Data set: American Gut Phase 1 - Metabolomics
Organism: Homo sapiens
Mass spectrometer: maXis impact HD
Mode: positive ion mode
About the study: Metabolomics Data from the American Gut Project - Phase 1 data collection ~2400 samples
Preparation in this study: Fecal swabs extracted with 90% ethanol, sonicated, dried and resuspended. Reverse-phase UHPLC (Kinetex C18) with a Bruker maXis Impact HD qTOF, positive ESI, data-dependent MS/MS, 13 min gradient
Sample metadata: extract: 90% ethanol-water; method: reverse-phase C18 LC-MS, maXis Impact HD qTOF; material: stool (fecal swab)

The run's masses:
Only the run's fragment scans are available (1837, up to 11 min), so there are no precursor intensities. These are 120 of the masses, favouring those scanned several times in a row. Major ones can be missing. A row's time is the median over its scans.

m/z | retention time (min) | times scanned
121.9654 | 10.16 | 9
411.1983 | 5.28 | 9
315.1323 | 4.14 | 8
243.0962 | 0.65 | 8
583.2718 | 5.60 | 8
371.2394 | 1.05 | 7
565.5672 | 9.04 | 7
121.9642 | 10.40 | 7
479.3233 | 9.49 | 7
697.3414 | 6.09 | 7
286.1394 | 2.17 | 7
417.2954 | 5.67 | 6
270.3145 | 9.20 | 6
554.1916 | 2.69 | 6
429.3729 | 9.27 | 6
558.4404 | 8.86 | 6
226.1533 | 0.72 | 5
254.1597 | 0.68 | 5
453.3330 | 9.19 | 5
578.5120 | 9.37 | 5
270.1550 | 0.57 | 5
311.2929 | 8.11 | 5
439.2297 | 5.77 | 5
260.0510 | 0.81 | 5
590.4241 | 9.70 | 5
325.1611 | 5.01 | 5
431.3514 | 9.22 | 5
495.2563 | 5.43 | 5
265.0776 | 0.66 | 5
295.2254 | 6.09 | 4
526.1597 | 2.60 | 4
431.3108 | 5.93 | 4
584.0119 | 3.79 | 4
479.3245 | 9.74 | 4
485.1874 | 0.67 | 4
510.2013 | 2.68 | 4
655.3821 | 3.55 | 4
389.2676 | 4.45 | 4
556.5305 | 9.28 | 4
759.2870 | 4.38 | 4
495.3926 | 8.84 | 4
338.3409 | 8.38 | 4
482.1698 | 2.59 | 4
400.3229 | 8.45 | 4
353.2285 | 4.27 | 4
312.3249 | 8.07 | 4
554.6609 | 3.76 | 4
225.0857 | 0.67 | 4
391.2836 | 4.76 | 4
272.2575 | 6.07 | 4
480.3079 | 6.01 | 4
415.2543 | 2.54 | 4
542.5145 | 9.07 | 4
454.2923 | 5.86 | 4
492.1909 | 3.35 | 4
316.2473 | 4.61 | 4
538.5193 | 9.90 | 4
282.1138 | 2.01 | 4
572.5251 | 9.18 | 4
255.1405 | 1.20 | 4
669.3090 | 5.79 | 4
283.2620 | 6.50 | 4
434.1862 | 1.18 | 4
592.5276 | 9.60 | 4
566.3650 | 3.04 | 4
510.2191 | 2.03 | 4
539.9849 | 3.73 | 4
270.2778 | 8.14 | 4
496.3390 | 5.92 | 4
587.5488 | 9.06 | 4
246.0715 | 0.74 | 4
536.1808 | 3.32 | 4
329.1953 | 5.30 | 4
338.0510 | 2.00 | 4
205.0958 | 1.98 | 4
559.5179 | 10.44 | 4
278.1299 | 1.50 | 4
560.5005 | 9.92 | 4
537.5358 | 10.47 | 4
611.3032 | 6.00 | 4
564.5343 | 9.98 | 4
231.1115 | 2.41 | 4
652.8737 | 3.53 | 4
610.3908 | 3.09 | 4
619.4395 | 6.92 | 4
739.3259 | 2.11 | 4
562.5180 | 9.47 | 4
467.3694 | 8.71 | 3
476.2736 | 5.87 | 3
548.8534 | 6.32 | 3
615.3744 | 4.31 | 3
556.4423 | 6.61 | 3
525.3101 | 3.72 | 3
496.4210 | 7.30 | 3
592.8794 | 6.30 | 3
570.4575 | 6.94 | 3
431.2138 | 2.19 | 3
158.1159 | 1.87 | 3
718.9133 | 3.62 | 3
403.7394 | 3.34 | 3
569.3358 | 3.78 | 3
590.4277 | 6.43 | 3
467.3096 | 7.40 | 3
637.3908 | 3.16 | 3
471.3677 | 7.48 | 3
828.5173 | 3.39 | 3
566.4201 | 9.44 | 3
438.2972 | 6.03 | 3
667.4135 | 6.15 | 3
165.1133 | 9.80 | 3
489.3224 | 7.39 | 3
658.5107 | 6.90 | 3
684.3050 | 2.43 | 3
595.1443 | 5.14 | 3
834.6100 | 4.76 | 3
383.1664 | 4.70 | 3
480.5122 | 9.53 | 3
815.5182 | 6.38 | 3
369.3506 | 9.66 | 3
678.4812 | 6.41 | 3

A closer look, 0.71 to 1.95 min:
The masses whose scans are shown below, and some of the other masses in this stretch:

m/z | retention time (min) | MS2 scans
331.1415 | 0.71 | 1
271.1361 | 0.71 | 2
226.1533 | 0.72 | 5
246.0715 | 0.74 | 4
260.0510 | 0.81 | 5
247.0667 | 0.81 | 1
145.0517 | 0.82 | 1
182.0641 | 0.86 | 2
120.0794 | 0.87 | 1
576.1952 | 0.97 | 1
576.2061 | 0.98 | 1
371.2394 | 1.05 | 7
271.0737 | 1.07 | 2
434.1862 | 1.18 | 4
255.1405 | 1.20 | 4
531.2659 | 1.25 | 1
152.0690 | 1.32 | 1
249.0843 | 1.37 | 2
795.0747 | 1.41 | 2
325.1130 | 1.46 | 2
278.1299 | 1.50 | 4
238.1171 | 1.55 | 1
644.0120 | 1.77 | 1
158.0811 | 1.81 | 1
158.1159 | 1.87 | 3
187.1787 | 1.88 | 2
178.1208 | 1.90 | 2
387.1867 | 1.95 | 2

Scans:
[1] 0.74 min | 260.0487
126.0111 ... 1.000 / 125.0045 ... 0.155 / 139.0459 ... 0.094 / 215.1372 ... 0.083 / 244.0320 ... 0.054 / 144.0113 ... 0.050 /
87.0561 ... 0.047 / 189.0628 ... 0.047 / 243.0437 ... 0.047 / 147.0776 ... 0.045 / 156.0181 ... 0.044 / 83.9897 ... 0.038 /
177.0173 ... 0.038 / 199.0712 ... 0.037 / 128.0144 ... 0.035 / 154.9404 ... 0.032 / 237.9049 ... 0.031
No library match. Ranked ion formulas (unconfirmed): C12H10N3O2S+, score 0.39.

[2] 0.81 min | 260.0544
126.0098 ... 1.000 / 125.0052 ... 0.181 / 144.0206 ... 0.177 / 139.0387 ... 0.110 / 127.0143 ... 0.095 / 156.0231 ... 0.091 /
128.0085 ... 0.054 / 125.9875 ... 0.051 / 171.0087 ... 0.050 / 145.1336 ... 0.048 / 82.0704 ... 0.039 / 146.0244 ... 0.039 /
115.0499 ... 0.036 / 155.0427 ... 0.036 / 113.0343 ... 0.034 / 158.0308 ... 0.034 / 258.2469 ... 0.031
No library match. No confident formula.

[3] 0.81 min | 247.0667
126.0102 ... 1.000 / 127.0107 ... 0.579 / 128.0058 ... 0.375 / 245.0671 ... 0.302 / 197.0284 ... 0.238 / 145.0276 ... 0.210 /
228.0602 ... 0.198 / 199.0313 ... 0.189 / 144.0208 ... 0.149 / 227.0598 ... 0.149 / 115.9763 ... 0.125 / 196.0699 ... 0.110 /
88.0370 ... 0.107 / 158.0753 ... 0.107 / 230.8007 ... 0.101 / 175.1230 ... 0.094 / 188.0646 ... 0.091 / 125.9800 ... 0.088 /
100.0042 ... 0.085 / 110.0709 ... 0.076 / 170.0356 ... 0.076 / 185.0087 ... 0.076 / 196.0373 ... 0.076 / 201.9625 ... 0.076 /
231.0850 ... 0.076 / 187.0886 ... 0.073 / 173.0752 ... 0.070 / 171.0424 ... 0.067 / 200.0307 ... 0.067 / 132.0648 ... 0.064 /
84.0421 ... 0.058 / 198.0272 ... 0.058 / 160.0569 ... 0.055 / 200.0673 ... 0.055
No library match. No confident formula. Neutral losses: HF to 227.0598. By mass alone: 132.0648 C5H10NO3+.

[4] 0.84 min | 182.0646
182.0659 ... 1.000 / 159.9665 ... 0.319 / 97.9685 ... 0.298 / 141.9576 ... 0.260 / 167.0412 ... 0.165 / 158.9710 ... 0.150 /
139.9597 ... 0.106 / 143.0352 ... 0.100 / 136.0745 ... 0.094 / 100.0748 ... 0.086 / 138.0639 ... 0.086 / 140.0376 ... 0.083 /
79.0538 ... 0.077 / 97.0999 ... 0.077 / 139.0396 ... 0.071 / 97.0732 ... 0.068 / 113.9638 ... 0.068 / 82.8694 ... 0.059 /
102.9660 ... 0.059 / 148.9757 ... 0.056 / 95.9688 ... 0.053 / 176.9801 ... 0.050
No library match. No confident formula. By mass alone: 79.0538 C6H7+.

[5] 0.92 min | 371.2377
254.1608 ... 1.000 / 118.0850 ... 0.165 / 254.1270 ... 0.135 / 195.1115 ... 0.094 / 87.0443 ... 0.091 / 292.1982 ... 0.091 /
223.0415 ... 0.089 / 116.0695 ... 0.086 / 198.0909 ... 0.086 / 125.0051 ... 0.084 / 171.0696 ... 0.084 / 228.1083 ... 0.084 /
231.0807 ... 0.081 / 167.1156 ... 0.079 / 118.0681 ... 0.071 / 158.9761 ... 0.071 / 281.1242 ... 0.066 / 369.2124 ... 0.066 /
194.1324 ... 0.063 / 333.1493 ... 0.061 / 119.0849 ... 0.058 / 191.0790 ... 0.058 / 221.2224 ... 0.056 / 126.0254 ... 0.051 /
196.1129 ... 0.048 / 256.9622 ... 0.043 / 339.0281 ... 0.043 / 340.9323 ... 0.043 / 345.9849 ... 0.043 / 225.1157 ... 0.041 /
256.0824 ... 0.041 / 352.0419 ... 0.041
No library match. No confident formula. By mass alone: 119.0849 C9H11+, 116.0695 C5H10NO2+, 87.0443 C4H7O2+.

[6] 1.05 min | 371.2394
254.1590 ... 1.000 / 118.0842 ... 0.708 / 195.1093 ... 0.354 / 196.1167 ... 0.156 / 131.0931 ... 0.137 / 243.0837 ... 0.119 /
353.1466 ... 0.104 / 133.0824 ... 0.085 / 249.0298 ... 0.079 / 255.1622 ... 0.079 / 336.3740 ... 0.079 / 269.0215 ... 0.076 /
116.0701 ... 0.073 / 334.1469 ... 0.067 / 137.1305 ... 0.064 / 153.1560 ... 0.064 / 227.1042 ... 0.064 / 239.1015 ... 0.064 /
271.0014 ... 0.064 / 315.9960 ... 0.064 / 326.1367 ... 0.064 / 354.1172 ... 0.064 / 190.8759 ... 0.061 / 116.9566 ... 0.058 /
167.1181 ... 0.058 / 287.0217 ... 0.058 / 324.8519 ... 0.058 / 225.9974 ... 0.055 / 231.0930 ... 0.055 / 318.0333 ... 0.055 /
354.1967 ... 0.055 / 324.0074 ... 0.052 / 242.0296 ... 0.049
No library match. No confident formula. By mass alone: 167.1181 C9H15N2O+, 116.0701 C5H10NO2+.

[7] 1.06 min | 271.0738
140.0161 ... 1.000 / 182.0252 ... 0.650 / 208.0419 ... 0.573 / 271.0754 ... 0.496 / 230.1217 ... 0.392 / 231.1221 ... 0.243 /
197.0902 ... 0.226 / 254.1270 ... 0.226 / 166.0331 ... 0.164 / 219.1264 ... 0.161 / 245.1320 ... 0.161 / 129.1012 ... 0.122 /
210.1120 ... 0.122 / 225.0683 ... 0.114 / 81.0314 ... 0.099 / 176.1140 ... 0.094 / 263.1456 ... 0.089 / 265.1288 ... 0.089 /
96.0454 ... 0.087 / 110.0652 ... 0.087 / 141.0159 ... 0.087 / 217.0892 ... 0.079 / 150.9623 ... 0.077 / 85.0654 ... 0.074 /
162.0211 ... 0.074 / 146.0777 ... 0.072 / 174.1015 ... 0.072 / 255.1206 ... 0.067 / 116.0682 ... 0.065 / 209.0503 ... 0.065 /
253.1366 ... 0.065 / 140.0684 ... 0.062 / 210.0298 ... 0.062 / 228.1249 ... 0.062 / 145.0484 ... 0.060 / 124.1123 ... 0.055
Best ion formula, uncertain: C11H15N2O4S+.

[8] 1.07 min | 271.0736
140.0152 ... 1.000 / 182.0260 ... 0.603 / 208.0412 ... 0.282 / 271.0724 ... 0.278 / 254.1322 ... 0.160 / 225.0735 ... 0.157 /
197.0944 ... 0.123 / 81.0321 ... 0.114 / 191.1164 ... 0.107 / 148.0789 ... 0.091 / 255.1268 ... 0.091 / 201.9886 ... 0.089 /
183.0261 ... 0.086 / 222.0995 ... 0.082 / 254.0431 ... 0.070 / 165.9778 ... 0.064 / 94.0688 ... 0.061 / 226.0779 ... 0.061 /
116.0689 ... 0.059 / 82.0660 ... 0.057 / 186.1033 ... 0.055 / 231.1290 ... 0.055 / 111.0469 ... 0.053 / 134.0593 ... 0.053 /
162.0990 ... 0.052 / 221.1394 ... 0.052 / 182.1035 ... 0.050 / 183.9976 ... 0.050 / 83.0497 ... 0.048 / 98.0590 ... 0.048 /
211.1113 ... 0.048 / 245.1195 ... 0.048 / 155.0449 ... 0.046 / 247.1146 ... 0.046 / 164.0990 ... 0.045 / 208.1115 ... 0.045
Best ion formula, uncertain: C11H15N2O4S+. This scan alone may not settle the call.

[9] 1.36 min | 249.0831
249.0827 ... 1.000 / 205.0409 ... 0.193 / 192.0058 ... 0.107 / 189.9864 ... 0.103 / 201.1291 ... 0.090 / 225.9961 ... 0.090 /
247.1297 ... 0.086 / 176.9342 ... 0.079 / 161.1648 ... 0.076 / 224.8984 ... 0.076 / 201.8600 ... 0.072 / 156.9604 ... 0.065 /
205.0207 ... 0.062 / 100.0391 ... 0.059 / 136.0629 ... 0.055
Best ion formula, uncertain: C10H14N2NaO4+. This ion alone may not settle the call.

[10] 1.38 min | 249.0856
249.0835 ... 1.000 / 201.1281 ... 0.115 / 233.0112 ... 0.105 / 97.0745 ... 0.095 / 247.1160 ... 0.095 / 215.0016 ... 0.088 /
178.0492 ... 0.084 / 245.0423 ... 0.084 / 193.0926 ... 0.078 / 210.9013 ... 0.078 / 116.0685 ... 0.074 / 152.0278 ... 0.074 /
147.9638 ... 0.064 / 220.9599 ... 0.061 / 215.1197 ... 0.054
Best ion formula, uncertain: C10H14N2NaO4+. This ion alone may not settle the call.

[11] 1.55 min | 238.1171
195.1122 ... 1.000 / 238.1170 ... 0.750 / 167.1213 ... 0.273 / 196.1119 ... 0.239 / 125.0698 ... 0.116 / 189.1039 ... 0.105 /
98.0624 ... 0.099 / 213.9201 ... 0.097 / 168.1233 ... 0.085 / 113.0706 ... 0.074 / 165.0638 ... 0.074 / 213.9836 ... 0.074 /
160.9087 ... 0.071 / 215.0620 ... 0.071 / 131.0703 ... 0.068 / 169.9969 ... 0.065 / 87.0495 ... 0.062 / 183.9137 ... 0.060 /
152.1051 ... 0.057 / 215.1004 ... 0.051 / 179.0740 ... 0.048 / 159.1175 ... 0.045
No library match. No confident formula. By mass alone: 131.0703 C6H11O3+, 113.0706 C5H9N2O+.

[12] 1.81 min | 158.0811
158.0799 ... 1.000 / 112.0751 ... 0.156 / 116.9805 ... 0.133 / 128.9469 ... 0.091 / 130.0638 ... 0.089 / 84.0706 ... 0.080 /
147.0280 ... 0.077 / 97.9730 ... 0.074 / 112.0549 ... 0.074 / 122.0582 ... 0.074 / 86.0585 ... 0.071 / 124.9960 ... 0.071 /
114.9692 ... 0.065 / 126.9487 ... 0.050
Ion C7H12NO3+, likely [M+H]+ of C7H11NO3; structure open.

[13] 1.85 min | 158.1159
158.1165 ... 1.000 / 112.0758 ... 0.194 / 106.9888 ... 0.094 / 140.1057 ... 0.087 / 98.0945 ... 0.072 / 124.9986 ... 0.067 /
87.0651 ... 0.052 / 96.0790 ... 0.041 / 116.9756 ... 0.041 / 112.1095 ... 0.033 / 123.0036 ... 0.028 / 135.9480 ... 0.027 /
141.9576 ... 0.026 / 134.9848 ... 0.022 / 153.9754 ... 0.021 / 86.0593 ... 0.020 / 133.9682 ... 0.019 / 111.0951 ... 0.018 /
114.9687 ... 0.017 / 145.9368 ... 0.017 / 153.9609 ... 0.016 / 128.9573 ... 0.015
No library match. No confident formula. Neutral losses: H2O to 140.1057, CH2O2 to 112.1095, C2H4O2 to 98.0945. By mass alone: 112.0758 C6H10NO+, 86.0593 C4H8NO+.

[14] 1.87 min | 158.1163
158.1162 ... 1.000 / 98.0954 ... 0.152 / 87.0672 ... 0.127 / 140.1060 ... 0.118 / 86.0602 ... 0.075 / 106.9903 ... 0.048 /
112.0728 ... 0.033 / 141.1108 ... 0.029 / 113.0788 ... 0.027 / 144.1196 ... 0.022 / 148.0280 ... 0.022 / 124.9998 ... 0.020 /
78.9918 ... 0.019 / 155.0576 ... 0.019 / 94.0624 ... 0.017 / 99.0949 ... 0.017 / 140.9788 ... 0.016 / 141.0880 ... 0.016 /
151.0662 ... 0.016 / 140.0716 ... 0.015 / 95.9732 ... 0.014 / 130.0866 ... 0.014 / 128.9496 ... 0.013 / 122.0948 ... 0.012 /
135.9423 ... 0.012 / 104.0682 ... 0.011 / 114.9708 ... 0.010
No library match. No confident formula. Neutral losses: H2O to 140.1060, C2H4O2 to 98.0954. By mass alone: 130.0866 C6H12NO2+, 98.0954 C6H12N+, 86.0602 C4H8NO+.

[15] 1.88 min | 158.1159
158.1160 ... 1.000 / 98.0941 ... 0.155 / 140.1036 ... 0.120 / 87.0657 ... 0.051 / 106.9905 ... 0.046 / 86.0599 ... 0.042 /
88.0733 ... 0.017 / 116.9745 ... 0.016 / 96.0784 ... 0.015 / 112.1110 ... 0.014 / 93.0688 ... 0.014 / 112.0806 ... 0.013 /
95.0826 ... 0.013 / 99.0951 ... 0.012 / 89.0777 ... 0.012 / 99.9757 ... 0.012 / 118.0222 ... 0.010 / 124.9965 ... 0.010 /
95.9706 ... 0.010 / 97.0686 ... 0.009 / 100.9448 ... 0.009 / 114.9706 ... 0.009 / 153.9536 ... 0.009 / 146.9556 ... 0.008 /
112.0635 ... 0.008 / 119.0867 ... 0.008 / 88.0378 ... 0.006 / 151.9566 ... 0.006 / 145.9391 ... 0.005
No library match. No confident formula. Neutral losses: C2H4O2 to 98.0941. By mass alone: 112.1110 C7H14N+, 86.0599 C4H8NO+.

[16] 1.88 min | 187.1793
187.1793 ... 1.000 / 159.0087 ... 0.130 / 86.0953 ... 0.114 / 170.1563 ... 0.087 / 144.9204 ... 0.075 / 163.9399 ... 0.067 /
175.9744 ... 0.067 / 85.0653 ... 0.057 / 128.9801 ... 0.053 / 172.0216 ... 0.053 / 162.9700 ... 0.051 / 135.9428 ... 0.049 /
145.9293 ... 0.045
Best ion formula, uncertain: C10H23N2O+. This scan alone may not settle the call.

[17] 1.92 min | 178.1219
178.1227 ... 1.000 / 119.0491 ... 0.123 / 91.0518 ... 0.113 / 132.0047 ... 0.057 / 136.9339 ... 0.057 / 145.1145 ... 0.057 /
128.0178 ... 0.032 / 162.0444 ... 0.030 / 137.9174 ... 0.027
Best ion formula, uncertain: C11H16NO+.

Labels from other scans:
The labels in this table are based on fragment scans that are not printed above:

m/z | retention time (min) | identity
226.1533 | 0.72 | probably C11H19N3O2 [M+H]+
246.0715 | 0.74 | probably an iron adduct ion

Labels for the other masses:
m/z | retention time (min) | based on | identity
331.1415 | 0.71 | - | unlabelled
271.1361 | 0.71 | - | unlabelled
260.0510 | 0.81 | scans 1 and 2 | unlabelled
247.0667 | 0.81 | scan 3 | unlabelled
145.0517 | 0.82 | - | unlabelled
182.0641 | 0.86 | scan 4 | unlabelled
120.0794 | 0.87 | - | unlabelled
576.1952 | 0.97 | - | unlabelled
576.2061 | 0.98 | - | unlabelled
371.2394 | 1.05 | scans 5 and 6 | unlabelled
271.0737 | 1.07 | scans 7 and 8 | tentatively C11H15N2O4S+
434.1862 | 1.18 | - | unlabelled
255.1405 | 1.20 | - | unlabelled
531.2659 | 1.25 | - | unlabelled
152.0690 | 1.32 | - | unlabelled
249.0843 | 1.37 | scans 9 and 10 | tentatively C10H14N2NaO4+
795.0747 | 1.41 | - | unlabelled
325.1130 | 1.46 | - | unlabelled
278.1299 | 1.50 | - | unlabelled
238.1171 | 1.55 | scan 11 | unlabelled
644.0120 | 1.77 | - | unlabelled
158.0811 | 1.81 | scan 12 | probably C7H11NO3 [M+H]+
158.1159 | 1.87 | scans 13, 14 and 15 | unlabelled
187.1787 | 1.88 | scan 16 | tentatively C10H23N2O+
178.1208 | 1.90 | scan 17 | tentatively C11H16NO+
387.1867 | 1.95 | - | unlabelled